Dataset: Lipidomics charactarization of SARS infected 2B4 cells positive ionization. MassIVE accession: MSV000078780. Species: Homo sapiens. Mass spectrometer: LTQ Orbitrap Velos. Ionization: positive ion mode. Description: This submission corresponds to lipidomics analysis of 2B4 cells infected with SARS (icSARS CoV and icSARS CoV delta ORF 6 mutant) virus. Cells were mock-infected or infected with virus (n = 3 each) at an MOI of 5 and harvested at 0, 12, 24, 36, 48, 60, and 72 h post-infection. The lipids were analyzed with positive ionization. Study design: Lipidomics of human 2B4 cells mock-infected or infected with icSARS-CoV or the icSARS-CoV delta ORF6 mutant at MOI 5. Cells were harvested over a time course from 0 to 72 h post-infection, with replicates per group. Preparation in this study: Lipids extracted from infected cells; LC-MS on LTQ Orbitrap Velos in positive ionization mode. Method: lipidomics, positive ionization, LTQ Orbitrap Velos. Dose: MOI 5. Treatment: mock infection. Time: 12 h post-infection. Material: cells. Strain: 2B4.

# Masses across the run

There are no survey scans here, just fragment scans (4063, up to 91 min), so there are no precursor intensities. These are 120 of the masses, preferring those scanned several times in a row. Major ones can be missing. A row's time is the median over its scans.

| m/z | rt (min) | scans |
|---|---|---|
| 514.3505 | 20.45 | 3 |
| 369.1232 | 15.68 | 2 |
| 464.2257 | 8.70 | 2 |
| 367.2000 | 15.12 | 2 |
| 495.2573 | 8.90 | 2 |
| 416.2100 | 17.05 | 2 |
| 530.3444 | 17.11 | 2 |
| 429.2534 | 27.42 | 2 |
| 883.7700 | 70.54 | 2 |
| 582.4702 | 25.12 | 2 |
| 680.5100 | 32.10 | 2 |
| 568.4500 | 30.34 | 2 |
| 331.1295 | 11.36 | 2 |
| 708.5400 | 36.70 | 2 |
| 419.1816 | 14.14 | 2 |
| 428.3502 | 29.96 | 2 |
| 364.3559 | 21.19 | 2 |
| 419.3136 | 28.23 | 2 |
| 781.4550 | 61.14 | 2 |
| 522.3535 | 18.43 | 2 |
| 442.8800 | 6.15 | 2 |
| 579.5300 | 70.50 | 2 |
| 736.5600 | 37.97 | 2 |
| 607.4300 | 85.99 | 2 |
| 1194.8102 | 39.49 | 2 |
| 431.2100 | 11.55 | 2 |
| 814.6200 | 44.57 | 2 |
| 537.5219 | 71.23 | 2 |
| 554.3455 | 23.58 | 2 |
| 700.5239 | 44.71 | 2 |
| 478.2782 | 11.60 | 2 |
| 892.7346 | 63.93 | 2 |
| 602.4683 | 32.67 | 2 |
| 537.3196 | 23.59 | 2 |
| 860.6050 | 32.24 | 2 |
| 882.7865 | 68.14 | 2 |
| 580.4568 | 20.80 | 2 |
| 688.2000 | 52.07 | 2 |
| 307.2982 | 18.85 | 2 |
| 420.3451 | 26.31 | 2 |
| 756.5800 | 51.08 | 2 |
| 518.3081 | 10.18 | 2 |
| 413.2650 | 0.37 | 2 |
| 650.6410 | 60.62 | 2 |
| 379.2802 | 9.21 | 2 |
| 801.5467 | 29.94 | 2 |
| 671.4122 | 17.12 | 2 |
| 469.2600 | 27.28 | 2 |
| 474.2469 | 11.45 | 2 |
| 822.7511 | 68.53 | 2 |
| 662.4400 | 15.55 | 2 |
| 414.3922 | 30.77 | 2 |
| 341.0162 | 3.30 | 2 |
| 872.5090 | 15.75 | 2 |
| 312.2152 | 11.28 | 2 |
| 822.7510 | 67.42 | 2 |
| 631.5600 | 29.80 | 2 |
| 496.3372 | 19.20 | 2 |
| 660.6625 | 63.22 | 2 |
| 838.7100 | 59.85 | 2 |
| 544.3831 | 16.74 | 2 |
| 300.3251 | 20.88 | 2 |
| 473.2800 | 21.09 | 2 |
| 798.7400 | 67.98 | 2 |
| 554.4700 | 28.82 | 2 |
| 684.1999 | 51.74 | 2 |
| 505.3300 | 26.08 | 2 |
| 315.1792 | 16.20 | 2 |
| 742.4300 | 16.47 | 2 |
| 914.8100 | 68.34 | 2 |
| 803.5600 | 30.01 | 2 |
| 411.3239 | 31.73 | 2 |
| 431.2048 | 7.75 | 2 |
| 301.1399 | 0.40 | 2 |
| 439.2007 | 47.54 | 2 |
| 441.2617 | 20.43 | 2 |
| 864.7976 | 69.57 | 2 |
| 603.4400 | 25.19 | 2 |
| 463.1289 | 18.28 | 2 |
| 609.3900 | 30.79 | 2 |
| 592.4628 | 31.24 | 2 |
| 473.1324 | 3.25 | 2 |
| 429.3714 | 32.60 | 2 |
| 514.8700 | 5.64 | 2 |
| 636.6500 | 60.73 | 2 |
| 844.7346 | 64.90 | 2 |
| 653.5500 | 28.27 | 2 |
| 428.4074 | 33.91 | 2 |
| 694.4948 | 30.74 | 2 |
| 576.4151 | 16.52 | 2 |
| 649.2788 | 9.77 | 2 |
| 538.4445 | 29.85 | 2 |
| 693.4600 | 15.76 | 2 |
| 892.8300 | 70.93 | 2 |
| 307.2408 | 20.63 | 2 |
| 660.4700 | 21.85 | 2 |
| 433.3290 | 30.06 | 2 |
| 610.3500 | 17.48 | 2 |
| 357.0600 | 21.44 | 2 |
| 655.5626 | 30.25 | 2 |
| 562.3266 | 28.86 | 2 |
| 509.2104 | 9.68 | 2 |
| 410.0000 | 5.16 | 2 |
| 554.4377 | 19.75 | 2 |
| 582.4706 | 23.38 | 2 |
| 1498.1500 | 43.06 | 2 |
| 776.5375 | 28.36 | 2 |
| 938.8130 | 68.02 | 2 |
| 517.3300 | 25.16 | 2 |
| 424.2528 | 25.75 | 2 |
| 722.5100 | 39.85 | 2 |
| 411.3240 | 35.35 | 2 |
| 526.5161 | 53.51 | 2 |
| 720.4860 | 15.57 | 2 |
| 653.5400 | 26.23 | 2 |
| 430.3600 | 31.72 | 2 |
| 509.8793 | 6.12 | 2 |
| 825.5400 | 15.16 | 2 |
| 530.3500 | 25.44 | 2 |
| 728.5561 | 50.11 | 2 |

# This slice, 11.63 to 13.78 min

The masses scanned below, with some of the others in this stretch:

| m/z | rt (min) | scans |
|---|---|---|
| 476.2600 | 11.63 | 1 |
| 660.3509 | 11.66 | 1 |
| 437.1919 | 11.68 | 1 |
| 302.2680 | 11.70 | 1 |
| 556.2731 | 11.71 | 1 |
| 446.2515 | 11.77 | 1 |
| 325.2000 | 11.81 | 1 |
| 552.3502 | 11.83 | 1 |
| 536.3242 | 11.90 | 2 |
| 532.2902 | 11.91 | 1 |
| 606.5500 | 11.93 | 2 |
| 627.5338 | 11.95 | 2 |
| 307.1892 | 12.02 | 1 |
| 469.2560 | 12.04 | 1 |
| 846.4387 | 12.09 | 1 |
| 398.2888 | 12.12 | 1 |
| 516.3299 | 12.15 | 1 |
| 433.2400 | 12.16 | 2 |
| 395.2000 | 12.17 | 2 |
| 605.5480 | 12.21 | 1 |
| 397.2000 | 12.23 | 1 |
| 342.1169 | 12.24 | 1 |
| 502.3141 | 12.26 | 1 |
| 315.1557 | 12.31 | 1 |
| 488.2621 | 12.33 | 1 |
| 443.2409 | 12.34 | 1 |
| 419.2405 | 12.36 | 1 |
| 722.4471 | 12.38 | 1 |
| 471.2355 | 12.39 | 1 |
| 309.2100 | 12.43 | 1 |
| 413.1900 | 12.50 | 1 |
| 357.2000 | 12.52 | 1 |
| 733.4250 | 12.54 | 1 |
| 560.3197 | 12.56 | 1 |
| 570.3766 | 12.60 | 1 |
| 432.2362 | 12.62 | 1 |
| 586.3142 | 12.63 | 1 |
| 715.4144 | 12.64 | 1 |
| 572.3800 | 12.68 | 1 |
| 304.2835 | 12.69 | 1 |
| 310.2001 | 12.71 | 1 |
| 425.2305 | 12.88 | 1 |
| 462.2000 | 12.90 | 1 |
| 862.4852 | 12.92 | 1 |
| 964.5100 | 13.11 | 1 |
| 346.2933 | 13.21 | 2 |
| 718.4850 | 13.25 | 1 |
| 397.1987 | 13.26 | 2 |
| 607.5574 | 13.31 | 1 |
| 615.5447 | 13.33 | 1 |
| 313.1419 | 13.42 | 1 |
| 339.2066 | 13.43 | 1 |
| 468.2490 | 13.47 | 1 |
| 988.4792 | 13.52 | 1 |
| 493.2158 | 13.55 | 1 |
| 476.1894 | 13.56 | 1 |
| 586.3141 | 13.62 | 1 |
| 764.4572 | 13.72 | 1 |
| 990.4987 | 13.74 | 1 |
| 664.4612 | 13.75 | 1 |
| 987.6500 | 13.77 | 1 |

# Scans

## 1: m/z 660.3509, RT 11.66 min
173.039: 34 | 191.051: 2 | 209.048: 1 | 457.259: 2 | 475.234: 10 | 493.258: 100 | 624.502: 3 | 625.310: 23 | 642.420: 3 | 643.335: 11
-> [M+NH4]+ of C39H46O8, probably CC(C)(c1ccc(OCC(O)CO)cc1)c1ccc(OCC(O)COc2ccc(C(C)(C)c3ccc(OCC4CO4)cc3)cc2)cc1. Likely class: Benzene and substituted derivatives. A better scan would help confirm this.
Peak formulas, by exact mass: 475.234 C29H33NO5+•; 493.258 C30H37O6+ loss of C9H13NO2
Structure candidates for C39H46O8 [M+NH4]+, most likely first: CC(C)(c1ccc(OCC(O)CO)cc1)c1ccc(OCC(O)COc2ccc(C(C)(C)c3ccc(OCC4CO4)cc3)cc2)cc1, p=0.72; something else, p=0.28

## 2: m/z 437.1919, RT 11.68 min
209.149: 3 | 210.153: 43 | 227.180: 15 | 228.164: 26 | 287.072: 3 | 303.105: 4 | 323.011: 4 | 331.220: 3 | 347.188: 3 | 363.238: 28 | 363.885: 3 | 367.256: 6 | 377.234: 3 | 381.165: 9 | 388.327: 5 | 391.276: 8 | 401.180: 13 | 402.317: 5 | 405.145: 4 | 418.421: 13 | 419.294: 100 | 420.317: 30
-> Best ion formula, uncertain: C24H30NaO6+. A better scan would help confirm this. Much of the strong signal is not assigned to this ion.

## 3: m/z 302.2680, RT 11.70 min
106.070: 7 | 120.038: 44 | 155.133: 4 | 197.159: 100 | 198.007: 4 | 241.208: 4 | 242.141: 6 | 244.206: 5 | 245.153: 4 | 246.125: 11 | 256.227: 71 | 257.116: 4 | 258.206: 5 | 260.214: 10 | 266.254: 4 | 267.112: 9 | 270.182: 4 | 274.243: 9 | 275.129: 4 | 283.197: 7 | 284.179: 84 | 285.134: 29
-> Composition C17H36NO3+; not identified further. A better scan would help confirm this. Much of the strong signal is not assigned to this ion.

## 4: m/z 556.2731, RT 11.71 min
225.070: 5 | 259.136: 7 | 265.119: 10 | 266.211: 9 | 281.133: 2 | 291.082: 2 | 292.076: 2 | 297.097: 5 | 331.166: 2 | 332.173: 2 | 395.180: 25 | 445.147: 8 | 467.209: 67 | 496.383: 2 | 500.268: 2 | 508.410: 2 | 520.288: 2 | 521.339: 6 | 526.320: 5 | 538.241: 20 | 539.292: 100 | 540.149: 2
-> Best ion formula, uncertain: C27H42NO11+. A better scan would help confirm this.

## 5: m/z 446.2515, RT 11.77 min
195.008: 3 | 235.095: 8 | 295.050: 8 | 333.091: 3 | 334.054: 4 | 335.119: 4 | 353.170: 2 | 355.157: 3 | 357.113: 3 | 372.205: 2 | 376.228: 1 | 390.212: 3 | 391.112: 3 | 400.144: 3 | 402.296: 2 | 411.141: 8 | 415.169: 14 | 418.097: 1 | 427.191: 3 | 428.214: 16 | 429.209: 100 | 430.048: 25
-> Best ion formula, uncertain: C25H36NO6+. A better scan would help confirm this. Much of the strong signal is not assigned to this ion.

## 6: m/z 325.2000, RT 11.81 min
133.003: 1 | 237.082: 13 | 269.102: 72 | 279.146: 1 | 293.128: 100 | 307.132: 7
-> Best ion formula, uncertain: C18H29O5+. A better scan would help confirm this. Much of the strong signal is not assigned to this ion.

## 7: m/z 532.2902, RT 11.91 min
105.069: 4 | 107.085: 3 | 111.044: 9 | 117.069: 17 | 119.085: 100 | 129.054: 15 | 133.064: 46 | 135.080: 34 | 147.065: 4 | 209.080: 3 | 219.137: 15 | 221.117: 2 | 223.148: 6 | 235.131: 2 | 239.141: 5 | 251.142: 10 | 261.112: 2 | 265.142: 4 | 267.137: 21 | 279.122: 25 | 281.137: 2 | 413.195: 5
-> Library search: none. Ranked ion formulas (unconfirmed): C29H42NO8+, score 0.33; C26H46NO8S+, score 0.19. By mass alone: 135.080 C9H11O+, 129.054 C6H9O3+, 119.085 C9H11+, 117.069 C9H9+, 111.044 C6H7O2+.

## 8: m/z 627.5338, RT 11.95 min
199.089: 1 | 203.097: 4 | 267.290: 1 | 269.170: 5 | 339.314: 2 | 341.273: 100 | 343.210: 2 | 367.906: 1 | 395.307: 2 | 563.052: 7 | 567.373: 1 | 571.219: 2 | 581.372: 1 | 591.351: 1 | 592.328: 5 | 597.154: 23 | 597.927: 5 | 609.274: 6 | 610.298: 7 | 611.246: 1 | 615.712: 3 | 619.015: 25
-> Composition C41H71O4+; not identified further. A better scan would help confirm this. Much of the strong signal is not assigned to this ion.

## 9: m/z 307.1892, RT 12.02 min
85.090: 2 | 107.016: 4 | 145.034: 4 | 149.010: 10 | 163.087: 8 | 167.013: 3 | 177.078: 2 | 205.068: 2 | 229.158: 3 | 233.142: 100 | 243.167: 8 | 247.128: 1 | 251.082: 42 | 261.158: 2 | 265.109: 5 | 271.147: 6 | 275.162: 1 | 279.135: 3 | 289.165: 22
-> Composition C18H27O4+; not identified further. A better scan would help confirm this. Much of the strong signal is not assigned to this ion.

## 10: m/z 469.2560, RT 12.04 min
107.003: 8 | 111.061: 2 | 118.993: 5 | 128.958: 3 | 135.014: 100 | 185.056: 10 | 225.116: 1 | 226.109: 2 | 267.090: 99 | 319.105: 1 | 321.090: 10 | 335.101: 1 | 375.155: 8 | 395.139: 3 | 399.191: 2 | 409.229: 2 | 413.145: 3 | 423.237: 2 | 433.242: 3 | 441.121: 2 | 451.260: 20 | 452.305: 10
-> Best ion formula, uncertain: C28H37O6+. A better scan would help confirm this. Much of the strong signal is not assigned to this ion.

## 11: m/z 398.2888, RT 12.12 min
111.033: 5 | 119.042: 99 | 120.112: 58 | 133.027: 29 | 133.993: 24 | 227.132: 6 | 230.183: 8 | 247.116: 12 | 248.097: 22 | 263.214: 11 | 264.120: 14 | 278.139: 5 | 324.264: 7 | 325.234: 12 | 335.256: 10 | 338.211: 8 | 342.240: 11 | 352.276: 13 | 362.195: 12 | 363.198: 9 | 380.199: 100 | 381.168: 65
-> Best ion formula, uncertain: C22H40NO5+. A better scan would help confirm this. Much of the strong signal is not assigned to this ion.

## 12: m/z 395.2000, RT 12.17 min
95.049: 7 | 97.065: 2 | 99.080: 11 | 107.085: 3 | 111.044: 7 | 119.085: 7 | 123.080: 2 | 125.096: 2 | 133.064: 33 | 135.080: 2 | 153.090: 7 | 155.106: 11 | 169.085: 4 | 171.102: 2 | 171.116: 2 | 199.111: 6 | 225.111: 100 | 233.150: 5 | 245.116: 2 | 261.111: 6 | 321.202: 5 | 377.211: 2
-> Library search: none. No confident formula. By mass alone: 155.106 C9H15O2+, 119.085 C9H11+, 111.044 C6H7O2+, 99.080 C6H11O+, 95.049 C6H7O+.

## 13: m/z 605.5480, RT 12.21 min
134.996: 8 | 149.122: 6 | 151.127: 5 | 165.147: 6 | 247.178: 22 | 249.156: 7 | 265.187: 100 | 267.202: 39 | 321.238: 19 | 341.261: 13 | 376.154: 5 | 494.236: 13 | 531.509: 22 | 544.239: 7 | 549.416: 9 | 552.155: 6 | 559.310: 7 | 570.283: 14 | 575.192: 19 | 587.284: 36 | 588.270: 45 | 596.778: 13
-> Composition C39H73O4+; not identified further. A better scan would help confirm this.

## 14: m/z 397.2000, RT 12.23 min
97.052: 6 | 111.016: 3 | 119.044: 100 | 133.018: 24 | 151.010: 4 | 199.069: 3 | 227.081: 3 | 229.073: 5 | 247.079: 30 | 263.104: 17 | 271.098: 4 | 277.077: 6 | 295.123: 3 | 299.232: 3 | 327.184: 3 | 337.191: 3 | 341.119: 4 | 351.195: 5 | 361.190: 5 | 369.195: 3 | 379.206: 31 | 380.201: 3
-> Best ion formula, uncertain: C22H26FN4O2+. A better scan would help confirm this. Much of the strong signal is not assigned to this ion.

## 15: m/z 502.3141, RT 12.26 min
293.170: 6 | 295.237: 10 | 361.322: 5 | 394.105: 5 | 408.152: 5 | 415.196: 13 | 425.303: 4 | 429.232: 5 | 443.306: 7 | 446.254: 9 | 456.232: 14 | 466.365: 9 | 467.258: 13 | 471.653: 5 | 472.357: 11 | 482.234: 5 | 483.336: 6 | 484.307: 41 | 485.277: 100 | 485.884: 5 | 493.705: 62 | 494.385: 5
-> Best ion formula, uncertain: C29H44NO6+. A better scan would help confirm this.

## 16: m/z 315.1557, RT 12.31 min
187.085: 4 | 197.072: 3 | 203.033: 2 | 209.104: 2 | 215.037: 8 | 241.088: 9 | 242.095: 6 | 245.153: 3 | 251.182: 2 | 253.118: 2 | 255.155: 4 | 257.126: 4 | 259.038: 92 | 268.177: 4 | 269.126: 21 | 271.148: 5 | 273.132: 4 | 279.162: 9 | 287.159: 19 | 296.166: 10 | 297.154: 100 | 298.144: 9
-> Best ion formula, uncertain: C17H24NaO4+. This ion alone may not settle the call. Much of the strong signal is not assigned to this ion.

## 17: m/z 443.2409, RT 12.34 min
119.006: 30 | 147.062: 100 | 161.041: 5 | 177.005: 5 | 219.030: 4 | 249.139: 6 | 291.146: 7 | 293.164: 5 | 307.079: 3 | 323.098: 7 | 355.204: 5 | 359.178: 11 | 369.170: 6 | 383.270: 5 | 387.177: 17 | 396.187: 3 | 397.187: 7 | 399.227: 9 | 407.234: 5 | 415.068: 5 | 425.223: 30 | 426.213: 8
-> Best ion formula, uncertain: C26H35O6+. A better scan would help confirm this. Much of the strong signal is not assigned to this ion.

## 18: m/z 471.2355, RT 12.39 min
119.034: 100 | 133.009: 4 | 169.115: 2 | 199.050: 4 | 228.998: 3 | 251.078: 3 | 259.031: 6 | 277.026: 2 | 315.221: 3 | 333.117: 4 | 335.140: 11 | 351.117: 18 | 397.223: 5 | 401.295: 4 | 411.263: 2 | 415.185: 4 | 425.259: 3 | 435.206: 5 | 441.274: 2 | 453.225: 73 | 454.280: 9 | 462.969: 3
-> Best ion formula, uncertain: C27H35O7+.
Peak formulas, by exact mass: 119.034 C4H7O4+; 453.225 C27H33O6+ loss of H2O

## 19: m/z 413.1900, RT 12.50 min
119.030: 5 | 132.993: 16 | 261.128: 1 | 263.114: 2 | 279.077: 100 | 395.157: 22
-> Best ion formula, uncertain: C22H30NaO6+. A better scan would help confirm this. Much of the strong signal is not assigned to this ion.

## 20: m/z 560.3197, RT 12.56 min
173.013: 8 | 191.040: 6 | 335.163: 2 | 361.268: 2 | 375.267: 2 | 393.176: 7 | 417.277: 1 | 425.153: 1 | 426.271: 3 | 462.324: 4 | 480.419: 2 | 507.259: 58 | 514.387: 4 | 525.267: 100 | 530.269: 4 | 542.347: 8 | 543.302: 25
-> Best ion formula, uncertain: C31H46NO8+. A better scan would help confirm this.

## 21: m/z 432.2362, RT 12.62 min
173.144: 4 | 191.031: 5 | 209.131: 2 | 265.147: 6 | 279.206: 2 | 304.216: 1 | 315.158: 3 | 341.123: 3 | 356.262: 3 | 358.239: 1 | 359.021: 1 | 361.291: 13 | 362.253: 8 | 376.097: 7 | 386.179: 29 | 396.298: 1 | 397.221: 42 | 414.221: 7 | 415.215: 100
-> Best ion formula, uncertain: C24H34NO6+. A better scan would help confirm this.

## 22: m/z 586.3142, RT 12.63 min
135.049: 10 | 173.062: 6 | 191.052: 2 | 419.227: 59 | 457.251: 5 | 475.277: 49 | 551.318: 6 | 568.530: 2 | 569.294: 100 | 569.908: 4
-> Composition C36H44NO6+; not identified further. A better scan would help confirm this.

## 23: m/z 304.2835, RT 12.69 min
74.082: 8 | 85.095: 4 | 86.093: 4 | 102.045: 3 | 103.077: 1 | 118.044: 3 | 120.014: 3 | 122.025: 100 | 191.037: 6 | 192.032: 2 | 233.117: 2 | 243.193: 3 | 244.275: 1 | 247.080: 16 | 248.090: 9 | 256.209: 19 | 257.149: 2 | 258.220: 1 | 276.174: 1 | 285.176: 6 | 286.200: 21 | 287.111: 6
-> Best ion formula, uncertain: C17H38NO3+. A better scan would help confirm this.

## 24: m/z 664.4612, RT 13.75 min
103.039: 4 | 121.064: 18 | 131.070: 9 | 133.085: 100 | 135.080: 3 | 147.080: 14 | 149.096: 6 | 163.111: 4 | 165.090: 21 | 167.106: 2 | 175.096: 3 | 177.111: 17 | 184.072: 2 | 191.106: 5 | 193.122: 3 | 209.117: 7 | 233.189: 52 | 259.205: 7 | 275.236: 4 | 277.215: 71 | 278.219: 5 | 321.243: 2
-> Ion C34H66NO11+, likely [M+NH4]+ of C34H62O11; structure open.
Peak formulas, by exact mass: 121.064 C8H9O+; 131.070 C6H11O3+; 133.085 C6H13O3+; 147.080 C10H11O+; 149.096 C10H13O+; 163.111 C11H15O+; 165.090 C10H13O2+; 177.111 C8H17O4+; 191.106 C12H15O2+; 209.117 C12H17O3+; 233.189 C16H25O+; 259.205 C18H27O+; 277.215 C18H29O2+
Structure candidates for C34H62O11 [M+NH4]+, most likely first: Oxtoxynol-10, CC(C)(C)CC(C)(C)c1ccc(OCCOCCOCCOCCOCCOCCOCCOCCOCCOCCO)cc1, p=0.47; CCCCCCCCc1ccc(OCCOCCOCCOCCOCCOCCOCCOCCOCCOCCO)cc1, p=0.09; CCCCCC(C)(C)c1ccc(OCCOCCOCCOCCOCCOCCOCCOCCOCCOCCO)cc1, p=0.03; something else, p=0.41

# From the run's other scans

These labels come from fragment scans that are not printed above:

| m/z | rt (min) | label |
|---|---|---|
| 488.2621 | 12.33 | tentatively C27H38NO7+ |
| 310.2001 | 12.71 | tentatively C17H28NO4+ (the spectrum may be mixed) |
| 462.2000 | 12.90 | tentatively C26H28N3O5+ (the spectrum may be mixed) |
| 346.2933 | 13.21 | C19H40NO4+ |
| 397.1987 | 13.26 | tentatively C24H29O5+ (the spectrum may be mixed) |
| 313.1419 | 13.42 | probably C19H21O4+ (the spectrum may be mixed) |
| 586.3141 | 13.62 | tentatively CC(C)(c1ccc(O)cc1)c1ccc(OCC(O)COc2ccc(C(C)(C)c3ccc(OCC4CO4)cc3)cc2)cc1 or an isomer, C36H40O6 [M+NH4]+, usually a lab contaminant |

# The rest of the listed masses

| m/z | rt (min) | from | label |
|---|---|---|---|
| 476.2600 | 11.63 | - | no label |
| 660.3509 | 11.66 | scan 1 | likely CC(C)(c1ccc(OCC(O)CO)cc1)c1ccc(OCC(O)COc2ccc(C(C)(C)c3ccc(OCC4CO4)cc3)cc2)cc1, C39H46O8 [M+NH4]+, usually a lab contaminant |
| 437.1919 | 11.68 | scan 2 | tentatively C24H30NaO6+ (the spectrum may be mixed) |
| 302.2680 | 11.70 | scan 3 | probably C17H36NO3+ (the spectrum may be mixed) |
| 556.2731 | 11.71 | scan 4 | tentatively C27H42NO11+ |
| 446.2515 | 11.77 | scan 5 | tentatively C25H36NO6+ (the spectrum may be mixed) |
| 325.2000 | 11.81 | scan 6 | tentatively C18H29O5+ (the spectrum may be mixed) |
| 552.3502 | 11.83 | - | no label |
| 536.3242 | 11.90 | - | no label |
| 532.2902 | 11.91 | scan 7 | no label |
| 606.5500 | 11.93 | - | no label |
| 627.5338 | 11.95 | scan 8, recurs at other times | probably C41H71O4+ (the spectrum may be mixed) (perhaps background, or a peak's tail) |
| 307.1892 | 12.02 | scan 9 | probably C18H27O4+ (the spectrum may be mixed) |
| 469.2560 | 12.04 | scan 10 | tentatively C28H37O6+ (the spectrum may be mixed) |
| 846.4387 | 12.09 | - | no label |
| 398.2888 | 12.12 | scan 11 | tentatively C22H40NO5+ (the spectrum may be mixed) |
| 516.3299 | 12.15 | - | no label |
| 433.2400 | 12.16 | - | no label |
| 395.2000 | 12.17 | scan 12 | no label |
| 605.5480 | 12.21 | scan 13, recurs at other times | probably C39H73O4+ (perhaps background, or a peak's tail) |
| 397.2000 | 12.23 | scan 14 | tentatively C22H26FN4O2+ (the spectrum may be mixed) |
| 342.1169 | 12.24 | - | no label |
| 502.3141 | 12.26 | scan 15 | tentatively C29H44NO6+ |
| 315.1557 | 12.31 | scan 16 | tentatively C17H24NaO4+ (the spectrum may be mixed) |
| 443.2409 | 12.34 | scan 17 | tentatively C26H35O6+ (the spectrum may be mixed) |
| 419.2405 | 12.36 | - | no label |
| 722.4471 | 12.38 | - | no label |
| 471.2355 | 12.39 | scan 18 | tentatively C27H35O7+ |
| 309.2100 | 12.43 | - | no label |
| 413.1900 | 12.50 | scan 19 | tentatively C22H30NaO6+ (the spectrum may be mixed) |
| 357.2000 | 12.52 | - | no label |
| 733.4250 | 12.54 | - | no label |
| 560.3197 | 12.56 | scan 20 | tentatively C31H46NO8+ |
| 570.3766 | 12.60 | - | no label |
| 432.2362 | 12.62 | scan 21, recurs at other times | tentatively C24H34NO6+ (perhaps background, or a peak's tail) |
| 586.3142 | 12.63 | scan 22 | probably C36H44NO6+ |
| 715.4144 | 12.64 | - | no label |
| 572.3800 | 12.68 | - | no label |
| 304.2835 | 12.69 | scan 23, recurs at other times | tentatively C17H38NO3+ (perhaps background, or a peak's tail) |
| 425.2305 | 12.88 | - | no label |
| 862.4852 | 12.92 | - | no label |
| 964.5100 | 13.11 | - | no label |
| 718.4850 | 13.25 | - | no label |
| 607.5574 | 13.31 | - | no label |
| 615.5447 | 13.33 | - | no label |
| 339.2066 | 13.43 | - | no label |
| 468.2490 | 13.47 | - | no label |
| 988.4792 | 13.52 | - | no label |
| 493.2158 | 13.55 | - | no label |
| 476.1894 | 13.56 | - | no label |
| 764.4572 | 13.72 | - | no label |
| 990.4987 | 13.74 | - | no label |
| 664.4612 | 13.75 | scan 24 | probably C34H62O11 [M+NH4]+ |
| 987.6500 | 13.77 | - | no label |